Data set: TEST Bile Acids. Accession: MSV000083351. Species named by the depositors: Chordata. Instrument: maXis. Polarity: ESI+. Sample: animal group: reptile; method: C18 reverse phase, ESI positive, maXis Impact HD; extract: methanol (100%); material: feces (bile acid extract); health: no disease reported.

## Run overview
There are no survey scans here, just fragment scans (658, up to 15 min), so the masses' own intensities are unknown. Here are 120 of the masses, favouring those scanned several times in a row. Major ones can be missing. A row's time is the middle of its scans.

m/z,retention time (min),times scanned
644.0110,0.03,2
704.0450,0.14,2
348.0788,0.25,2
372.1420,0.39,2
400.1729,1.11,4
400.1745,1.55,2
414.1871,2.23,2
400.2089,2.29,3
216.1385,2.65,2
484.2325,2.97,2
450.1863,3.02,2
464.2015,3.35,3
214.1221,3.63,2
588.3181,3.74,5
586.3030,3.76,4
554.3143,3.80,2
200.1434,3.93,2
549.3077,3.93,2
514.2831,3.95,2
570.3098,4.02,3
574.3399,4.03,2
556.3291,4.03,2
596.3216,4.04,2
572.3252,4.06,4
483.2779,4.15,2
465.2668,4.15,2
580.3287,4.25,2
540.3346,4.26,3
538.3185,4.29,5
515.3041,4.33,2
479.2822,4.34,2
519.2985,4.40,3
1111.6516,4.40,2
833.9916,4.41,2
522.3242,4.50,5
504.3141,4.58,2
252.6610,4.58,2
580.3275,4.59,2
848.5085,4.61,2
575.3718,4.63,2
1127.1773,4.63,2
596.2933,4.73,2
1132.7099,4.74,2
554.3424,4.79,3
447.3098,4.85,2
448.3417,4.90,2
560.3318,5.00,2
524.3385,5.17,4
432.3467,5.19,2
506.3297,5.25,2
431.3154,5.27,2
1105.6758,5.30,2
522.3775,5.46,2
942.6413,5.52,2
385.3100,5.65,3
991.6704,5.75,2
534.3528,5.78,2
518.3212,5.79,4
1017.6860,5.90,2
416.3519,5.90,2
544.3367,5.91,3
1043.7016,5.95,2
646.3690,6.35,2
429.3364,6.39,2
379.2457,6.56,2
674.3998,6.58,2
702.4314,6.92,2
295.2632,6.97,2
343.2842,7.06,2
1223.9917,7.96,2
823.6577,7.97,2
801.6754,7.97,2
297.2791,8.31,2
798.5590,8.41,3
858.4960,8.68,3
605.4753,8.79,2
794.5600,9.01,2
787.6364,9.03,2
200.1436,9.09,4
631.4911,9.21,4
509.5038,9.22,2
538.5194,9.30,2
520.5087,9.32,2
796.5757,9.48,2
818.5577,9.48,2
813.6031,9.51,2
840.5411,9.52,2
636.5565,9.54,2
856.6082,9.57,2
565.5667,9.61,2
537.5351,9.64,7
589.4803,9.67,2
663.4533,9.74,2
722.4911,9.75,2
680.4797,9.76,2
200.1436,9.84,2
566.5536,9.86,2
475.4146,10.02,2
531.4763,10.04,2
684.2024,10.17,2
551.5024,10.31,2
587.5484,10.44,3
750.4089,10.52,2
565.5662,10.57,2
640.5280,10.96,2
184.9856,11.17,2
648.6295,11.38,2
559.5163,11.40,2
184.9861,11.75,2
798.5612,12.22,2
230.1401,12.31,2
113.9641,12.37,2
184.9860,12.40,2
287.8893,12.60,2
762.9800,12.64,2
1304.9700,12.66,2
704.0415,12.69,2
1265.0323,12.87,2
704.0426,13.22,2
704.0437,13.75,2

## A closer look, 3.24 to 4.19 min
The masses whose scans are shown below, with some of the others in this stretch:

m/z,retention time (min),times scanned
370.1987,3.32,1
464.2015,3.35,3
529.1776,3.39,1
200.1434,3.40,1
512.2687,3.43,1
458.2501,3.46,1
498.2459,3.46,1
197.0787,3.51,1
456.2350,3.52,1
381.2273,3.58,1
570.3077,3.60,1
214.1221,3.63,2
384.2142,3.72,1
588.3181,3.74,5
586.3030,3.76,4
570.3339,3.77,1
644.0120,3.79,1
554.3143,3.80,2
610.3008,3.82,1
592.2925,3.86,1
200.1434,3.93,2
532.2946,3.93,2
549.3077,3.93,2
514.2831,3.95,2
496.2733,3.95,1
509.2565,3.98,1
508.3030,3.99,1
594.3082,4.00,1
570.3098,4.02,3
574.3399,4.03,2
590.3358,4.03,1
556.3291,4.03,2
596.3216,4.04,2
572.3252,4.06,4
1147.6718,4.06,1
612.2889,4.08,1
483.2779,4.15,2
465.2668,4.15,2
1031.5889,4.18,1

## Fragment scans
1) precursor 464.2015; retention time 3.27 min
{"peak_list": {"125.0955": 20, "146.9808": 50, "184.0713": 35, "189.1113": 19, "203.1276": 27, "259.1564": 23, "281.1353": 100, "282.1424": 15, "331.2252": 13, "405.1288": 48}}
Tentatively the lipid LPC 10:1;O2 (C18H36NO9P, [M+Na]+).
Peaks: m/z 405.1288 C15H27NaO9P+ (loss of C3H9N); m/z 281.1353 C13H22NaO5+; m/z 259.1564 C16H21NO2+•; m/z 203.1276 C10H19O4+; m/z 146.9808 C3HNO6+•; m/z 125.0955 C8H13O+

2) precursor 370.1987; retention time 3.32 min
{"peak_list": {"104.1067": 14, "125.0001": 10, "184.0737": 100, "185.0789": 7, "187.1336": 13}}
Probably LPC 7:0, C15H32NO7P, as [M+H]+.
Peaks: m/z 187.1336 C10H19O3+; m/z 125.0001 C2H6O4P+; m/z 104.1067 C5H14NO+

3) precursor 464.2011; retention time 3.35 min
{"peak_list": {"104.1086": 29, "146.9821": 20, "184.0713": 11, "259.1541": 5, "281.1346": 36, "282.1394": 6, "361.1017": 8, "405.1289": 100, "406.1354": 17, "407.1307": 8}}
Tentatively the lipid LPC 10:1;O2 (C18H36NO9P, [M+Na]+).
Peaks: m/z 405.1289 C15H27NaO9P+ (loss of C3H9N); m/z 361.1017 C13H23NaO8P+; m/z 259.1541 C13H23O5+; m/z 146.9821 C2H5NaO4P+

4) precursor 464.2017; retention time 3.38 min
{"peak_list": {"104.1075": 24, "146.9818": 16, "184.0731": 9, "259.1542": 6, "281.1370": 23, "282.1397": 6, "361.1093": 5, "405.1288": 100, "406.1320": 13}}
Tentatively the lipid LPC 10:1;O2 (C18H36NO9P, [M+Na]+).
Peaks: m/z 405.1288 C15H27NaO9P+ (loss of C3H9N); m/z 281.1370 C13H22NaO5+; m/z 259.1542 C13H23O5+; m/z 146.9818 C2H5NaO4P+; m/z 104.1075 C5H14NO+

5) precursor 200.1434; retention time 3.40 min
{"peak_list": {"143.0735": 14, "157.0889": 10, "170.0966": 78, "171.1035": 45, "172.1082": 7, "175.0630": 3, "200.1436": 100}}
Ion formula probably C14H18N+. This spectrum alone may not be enough to confirm it.
Peaks: m/z 200.1436 precursor; m/z 171.1035 C12H13N+•; m/z 170.0966 C12H12N+ (loss of C2H6); m/z 157.0889 C11H11N+•; m/z 143.0735 C10H9N+•

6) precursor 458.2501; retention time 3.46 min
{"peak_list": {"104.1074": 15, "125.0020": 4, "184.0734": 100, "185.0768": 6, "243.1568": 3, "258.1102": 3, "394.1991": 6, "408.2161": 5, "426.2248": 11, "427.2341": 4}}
Ion formula probably C19H41NO9P+.
Peaks: m/z 426.2248 C18H37NO8P+ (loss of CH4O); m/z 408.2161 C18H35NO7P+; m/z 394.1991 C17H33NO7P+; m/z 104.1074 C5H14NO+

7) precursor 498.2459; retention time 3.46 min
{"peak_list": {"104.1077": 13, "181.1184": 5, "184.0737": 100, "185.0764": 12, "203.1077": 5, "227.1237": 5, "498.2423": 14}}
Tentatively the lipid PC 13:1;O2 (C21H40NO10P, [M+H]+).
Peaks: m/z 498.2423 precursor; m/z 203.1077 C13H15O2+; m/z 104.1077 C5H14NO+

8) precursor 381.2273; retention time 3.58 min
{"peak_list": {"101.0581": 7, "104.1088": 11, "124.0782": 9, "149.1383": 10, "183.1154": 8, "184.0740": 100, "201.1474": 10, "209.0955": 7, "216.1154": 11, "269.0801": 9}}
No confident match or formula.

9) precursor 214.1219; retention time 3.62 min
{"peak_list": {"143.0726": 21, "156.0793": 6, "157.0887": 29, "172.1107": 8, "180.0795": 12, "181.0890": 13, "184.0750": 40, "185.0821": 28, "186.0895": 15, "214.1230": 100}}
Neutral losses: C2H2O to 172.1107.

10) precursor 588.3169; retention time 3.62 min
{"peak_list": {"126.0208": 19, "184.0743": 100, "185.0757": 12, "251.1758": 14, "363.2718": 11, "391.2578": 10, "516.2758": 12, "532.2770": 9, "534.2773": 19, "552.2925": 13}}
No annotation.

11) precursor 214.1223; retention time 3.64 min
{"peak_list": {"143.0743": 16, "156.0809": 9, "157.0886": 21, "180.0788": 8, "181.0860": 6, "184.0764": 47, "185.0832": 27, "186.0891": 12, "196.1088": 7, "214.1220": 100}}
By mass alone: 156.0809 C11H10N+. Tentative formulas, best first: C14H16NO+ 0.93. Top candidate: [M+H]+ of C14H15NO.

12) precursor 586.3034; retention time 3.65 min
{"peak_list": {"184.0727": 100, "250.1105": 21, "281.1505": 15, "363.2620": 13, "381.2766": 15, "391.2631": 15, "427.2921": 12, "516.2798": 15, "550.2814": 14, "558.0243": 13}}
Neutral losses: 2 H2O to 550.2814.

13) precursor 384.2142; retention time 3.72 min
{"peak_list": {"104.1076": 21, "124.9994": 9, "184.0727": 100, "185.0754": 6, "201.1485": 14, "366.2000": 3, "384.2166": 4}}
Tentatively the lipid LPC 8:0 (C16H34NO7P, [M+H]+).
Peaks: m/z 384.2166 precursor; m/z 201.1485 C11H21O3+; m/z 124.9994 C2H6O4P+; m/z 104.1076 C5H14NO+

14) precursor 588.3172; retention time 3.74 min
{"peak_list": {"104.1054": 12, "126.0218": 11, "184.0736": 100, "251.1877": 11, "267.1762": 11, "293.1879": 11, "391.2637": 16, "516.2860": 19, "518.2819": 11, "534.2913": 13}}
Unknown.

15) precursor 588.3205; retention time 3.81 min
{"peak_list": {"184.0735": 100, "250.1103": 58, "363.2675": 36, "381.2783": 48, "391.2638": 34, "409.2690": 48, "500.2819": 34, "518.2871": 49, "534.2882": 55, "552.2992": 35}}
Neutral losses: 2 H2O to 552.2992, 3 H2O to 534.2882.

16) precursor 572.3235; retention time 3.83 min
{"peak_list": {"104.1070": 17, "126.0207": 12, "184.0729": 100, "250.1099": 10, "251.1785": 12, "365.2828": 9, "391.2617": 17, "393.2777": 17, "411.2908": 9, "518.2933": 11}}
Neutral losses: 3 H2O to 518.2933. By mass alone: 104.1070 C5H14NO+. Often a marker: 104.1070 (choline); isomers are possible.

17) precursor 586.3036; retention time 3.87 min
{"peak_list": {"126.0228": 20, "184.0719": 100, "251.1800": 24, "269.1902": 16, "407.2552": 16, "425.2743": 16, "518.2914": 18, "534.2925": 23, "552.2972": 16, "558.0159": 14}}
No annotation.

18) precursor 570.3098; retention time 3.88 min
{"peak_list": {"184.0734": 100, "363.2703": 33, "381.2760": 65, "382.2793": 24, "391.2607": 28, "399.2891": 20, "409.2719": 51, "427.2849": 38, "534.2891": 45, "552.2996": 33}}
Neutral losses: H2O to 552.2996, 2 H2O to 534.2891.

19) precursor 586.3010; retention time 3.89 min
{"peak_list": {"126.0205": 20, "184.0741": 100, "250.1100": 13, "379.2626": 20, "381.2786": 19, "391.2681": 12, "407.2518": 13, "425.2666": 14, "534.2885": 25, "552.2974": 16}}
No confident match or formula.

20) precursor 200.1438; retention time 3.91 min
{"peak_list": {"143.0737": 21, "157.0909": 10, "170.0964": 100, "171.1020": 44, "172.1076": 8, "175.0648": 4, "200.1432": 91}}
Ion formula probably C14H18N+. This spectrum alone may not be enough to confirm it.
Peaks: m/z 200.1432 precursor; m/z 170.0964 C12H12N+ (loss of C2H6); m/z 143.0737 C10H9N+•

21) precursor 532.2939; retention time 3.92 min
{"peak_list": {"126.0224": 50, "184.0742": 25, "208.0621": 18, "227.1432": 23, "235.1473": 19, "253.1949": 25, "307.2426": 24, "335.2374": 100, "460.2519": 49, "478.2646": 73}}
Likely formula C26H45NO8S ([M+H]+, ion C26H46NO8S+).
Chance of each structure for C26H45NO8S [M+H]+: CC(CC(O)C(=O)NCCS(=O)(=O)O)C1CCC2C3C(O)CC4CC(O)CCC4(C)C3CC(O)C12C: 45%; CC(CC(O)C(=O)NCCS(=O)(=O)O)C1CC(O)C2C3C(O)CC4CC(O)CCC4(C)C3CCC12C: 7%; other: 48%
Peaks: m/z 460.2519 C26H38NO4S+; m/z 335.2374 C24H31O+; m/z 307.2426 C23H31+; m/z 253.1949 C19H25+; m/z 227.1432 C16H19O+; m/z 126.0224 C2H8NO3S+

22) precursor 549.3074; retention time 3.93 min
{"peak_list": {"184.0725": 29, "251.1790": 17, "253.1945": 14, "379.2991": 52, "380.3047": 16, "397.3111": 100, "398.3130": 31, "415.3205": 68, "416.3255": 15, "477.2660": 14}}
Composition C27H49O9S+; not identified further. This scan alone may not settle the call.

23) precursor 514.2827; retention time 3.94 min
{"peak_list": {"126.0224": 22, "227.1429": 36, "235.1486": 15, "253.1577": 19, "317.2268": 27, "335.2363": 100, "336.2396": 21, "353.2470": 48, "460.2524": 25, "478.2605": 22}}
Appears at about the same time as scan 21, and together they fit one molecule, C26H45NO8S, as [M+H]+ there and [M+H-H2O]+ here. Going by this scan only: [M+H]+ of C26H43NO7S, probably 7-oxo-taurodeoxycholate, CC(CCC(=O)NCCS(=O)(=O)O)C1CCC2C3C(=O)CC4CC(O)CCC4(C)C3CC(O)C12C.
Chance of each structure for C26H43NO7S [M+H]+: 7-oxo-taurodeoxycholate, CC(CCC(=O)NCCS(=O)(=O)O)C1CCC2C3C(=O)CC4CC(O)CCC4(C)C3CC(O)C12C: 70%; other: 30%
Peaks: m/z 460.2524 C26H38NO4S+ (loss of 3 H2O); m/z 353.2470 C24H33O2+; m/z 335.2363 C24H31O+; m/z 317.2268 C24H29+; m/z 235.1486 C18H19+; m/z 227.1429 C16H19O+; m/z 126.0224 C2H8NO3S+

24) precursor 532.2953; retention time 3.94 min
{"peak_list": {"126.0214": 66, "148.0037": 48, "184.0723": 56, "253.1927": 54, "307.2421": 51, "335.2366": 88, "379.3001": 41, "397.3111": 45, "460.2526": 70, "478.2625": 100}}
Unassigned.

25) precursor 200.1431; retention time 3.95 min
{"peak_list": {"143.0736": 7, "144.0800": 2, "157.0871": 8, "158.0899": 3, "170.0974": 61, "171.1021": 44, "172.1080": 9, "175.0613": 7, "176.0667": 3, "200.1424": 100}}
Ion formula probably C14H18N+. This spectrum alone may not be enough to confirm it.

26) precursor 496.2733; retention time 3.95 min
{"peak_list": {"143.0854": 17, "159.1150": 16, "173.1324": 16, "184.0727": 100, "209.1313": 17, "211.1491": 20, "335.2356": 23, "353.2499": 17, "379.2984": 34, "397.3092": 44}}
Comes out with scan 23, and the two masses fit one molecule, C26H43NO7S, as [M+H]+ there and [M+H-H2O]+ here. From this scan alone: By mass alone: 173.1324 C13H17+, 143.0854 C11H11+.

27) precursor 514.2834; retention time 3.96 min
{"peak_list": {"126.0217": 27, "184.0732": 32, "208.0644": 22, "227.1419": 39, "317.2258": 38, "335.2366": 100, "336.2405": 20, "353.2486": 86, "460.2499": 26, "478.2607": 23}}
Appears at about the same time as scan 21, and the two masses fit one molecule, C26H45NO8S, as [M+H]+ there and [M+H-H2O]+ here. Going by this scan only: Not annotated.

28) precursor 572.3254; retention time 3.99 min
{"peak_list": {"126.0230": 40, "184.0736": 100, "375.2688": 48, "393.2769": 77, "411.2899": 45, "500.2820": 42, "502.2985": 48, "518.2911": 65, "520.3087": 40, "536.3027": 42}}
Unknown.

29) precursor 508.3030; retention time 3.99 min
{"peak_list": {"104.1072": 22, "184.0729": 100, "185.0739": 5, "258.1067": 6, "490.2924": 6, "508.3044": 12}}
Likely formula C24H46NO8P ([M+H]+, ion C24H47NO8P+). Likely class: Glycerophospholipids.
Peaks: m/z 508.3044 precursor; m/z 490.2924 C24H45NO7P+ (loss of H2O); m/z 104.1072 C5H14NO+

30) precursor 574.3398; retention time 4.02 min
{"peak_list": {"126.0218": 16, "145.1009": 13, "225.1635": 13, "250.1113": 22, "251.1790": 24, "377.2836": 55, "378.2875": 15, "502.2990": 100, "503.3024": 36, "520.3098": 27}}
Likely formula C29H51NO8S ([M+H]+, ion C29H52NO8S+).
Peaks: m/z 520.3098 C29H46NO5S+ (loss of 3 H2O); m/z 502.2990 C29H44NO4S+; m/z 377.2836 C27H37O+; m/z 251.1790 C19H23+; m/z 250.1113 C10H20NO4S+; m/z 225.1635 C17H21+; m/z 145.1009 C11H13+; m/z 126.0218 C2H8NO3S+

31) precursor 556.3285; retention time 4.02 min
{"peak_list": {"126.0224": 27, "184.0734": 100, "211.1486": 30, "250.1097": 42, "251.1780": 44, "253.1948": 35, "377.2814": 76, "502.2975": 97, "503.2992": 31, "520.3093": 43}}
Elutes with scan 30, and together they fit one molecule, C29H51NO8S, as [M+H]+ there and [M+H-H2O]+ here. From this scan alone: Neutral losses: 2 H2O to 520.3093, 3 H2O to 502.2975.

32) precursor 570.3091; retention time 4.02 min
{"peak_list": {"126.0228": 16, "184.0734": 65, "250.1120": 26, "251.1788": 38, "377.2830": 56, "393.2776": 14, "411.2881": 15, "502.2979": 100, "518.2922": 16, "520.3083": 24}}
No confident match or formula.

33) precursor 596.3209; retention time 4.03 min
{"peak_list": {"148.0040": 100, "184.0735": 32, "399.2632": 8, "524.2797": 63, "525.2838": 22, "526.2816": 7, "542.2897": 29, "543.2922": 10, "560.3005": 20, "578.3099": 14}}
Appears at about the same time as scan 30, and together they fit one molecule, C29H51NO8S, as [M+H]+ there and [M+Na]+ here. [M+Na]+ of C29H51NO8S; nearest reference CC(CCC(O)C(C)C(=O)NCCS(=O)(=O)O)C1CCC2C3C(O)CC4CC(O)CCC4(C)C3CC(O)C12C, or a close isomer.

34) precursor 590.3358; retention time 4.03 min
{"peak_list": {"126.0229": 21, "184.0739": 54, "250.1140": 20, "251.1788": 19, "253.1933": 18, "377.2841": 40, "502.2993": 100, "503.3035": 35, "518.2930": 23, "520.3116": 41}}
Unknown.

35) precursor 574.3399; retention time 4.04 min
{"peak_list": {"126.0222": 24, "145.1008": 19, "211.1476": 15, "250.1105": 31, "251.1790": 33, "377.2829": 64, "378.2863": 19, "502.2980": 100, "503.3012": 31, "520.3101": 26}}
Comes out with scan 33, and the two masses fit one molecule, C29H51NO8S, as [M+Na]+ there and [M+H]+ here. The ion is then C29H52NO8S+.
Peaks: m/z 520.3101 C29H46NO5S+ (loss of 3 H2O); m/z 502.2980 C29H44NO4S+; m/z 377.2829 C27H37O+; m/z 251.1790 C19H23+; m/z 250.1105 C10H20NO4S+; m/z 211.1476 C16H19+; m/z 145.1008 C11H13+; m/z 126.0222 C2H8NO3S+

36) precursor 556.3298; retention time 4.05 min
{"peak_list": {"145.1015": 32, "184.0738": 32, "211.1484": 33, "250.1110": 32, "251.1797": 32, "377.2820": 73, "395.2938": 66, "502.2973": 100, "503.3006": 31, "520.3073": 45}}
Appears at about the same time as scan 30, and together they fit one molecule, C29H51NO8S, as [M+H]+ there and [M+H-H2O]+ here. Without that clue: Neutral losses: 3 H2O to 502.2973. By mass alone: 145.1015 C11H13+.

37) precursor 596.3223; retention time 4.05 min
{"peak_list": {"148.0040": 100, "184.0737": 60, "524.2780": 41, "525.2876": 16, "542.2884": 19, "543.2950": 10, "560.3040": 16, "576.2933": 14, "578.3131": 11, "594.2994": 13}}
Appears at about the same time as scan 30, and the two masses fit one molecule, C29H51NO8S, as [M+H]+ there and [M+Na]+ here. From this scan alone: Neutral losses: H2O to 578.3131.

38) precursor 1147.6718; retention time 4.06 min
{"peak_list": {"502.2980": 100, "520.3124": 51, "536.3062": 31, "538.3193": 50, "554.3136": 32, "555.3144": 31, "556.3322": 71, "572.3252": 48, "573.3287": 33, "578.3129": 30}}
Elutes with scan 33, and the two masses fit one molecule, C29H51NO8S, as [M+Na]+ there and [2M+H]+ here. That would make the ion C58H103N2O16S2+.

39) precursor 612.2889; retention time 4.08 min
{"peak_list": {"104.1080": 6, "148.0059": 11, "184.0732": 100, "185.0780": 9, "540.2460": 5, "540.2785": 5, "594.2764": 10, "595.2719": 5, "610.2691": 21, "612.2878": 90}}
Best formula C33H39F2N3O6 as [M+H]+; not identified further.
Peaks: m/z 612.2878 precursor; m/z 594.2764 C33H38F2N3O5+ (loss of H2O); m/z 540.2460 C33H32F2N3O2+; m/z 148.0059 CH4F2NO5+; m/z 104.1080 C5H14NO+

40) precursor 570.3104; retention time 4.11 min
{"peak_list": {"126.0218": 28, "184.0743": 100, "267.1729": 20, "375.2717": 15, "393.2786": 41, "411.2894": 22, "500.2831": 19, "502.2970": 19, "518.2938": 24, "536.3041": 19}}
Unknown.

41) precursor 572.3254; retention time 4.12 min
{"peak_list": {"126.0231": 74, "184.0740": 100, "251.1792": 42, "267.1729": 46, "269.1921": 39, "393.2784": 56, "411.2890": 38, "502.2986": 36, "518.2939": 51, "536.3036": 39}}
Neutral losses: 2 H2O to 536.3036, 3 H2O to 518.2939.

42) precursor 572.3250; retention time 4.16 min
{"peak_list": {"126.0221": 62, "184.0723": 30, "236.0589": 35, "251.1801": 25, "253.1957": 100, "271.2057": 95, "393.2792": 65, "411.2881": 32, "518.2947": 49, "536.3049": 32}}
Level 4: C29H49NO8S | [M+H]+.
Peaks: m/z 536.3049 C29H46NO6S+ (loss of 2 H2O); m/z 518.2947 C29H44NO5S+ (loss of 3 H2O); m/z 393.2792 C27H37O2+; m/z 271.2057 C19H27O+; m/z 253.1957 C19H25+; m/z 251.1801 C19H23+; m/z 236.0589 C8H14NO5S+; m/z 126.0221 C2H8NO3S+

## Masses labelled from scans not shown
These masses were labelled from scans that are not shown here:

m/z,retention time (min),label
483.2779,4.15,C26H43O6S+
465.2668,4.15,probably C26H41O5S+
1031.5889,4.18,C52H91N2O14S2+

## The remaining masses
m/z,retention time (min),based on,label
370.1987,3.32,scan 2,"likely LPC 7:0, C15H32NO7P [M+H]+, often an added standard"
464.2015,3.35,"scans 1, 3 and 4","tentatively LPC 10:1;O2, C18H36NO9P [M+Na]+"
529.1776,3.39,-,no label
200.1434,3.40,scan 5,tentatively C14H18N+
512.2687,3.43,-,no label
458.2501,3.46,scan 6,tentatively C19H41NO9P+
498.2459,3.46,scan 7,"tentatively PC 13:1;O2, C21H40NO10P [M+H]+"
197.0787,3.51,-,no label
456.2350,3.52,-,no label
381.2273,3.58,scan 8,no label
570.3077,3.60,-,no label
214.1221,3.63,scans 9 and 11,no label
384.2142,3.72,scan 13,"tentatively LPC 8:0, C16H34NO7P [M+H]+"
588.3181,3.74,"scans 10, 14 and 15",no label
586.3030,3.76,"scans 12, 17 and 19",no label
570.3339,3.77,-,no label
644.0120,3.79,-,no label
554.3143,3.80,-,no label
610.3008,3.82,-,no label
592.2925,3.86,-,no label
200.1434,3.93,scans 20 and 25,tentatively C14H18N+
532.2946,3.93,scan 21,probably C26H45NO8S [M+H]+
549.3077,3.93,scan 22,probably C27H49O9S+
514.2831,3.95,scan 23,"likely 7-oxo-taurodeoxycholate, C26H43NO7S [M+H]+"
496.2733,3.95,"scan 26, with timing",probably [M+H-H2O]+ of the molecule that gives 514.2831 (likely 7-oxo-taurodeoxycholate)
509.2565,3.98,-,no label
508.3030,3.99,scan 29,probably C24H46NO8P [M+H]+
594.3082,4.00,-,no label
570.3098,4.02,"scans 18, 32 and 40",no label
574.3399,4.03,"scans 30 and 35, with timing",probably [M+H]+ of the molecule that gives 596.3216 (C29H51NO8S)
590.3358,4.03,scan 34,no label
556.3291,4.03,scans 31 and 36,no label
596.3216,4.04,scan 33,"tentatively CC(CCC(O)C(C)C(=O)NCCS(=O)(=O)O)C1CCC2C3C(O)CC4CC(O)CCC4(C)C3CC(O)C12C or an isomer, C29H51NO8S [M+Na]+"
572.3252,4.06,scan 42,probably C29H49NO8S [M+H]+
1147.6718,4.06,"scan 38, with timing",probably [2M+H]+ of the molecule that gives 596.3216 (C29H51NO8S)
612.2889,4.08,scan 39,probably C33H39F2N3O6 [M+H]+

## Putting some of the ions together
- At 3.95 min, 2 masses probably come from one molecule, likely 7-oxo-taurodeoxycholate (C26H43NO7S): 514.2831 [M+H]+ and 496.2733 [M+H-H2O]+.
- At 4.04 min, 3 masses probably come from one molecule, tentatively CC(CCC(O)C(C)C(=O)NCCS(=O)(=O)O)C1CCC2C3C(O)CC4CC(O)CCC4(C)C3CC(O)C12C or an isomer (C29H51NO8S): 596.3216 [M+Na]+, 574.3399 [M+H]+ and 1147.6718 [2M+H]+.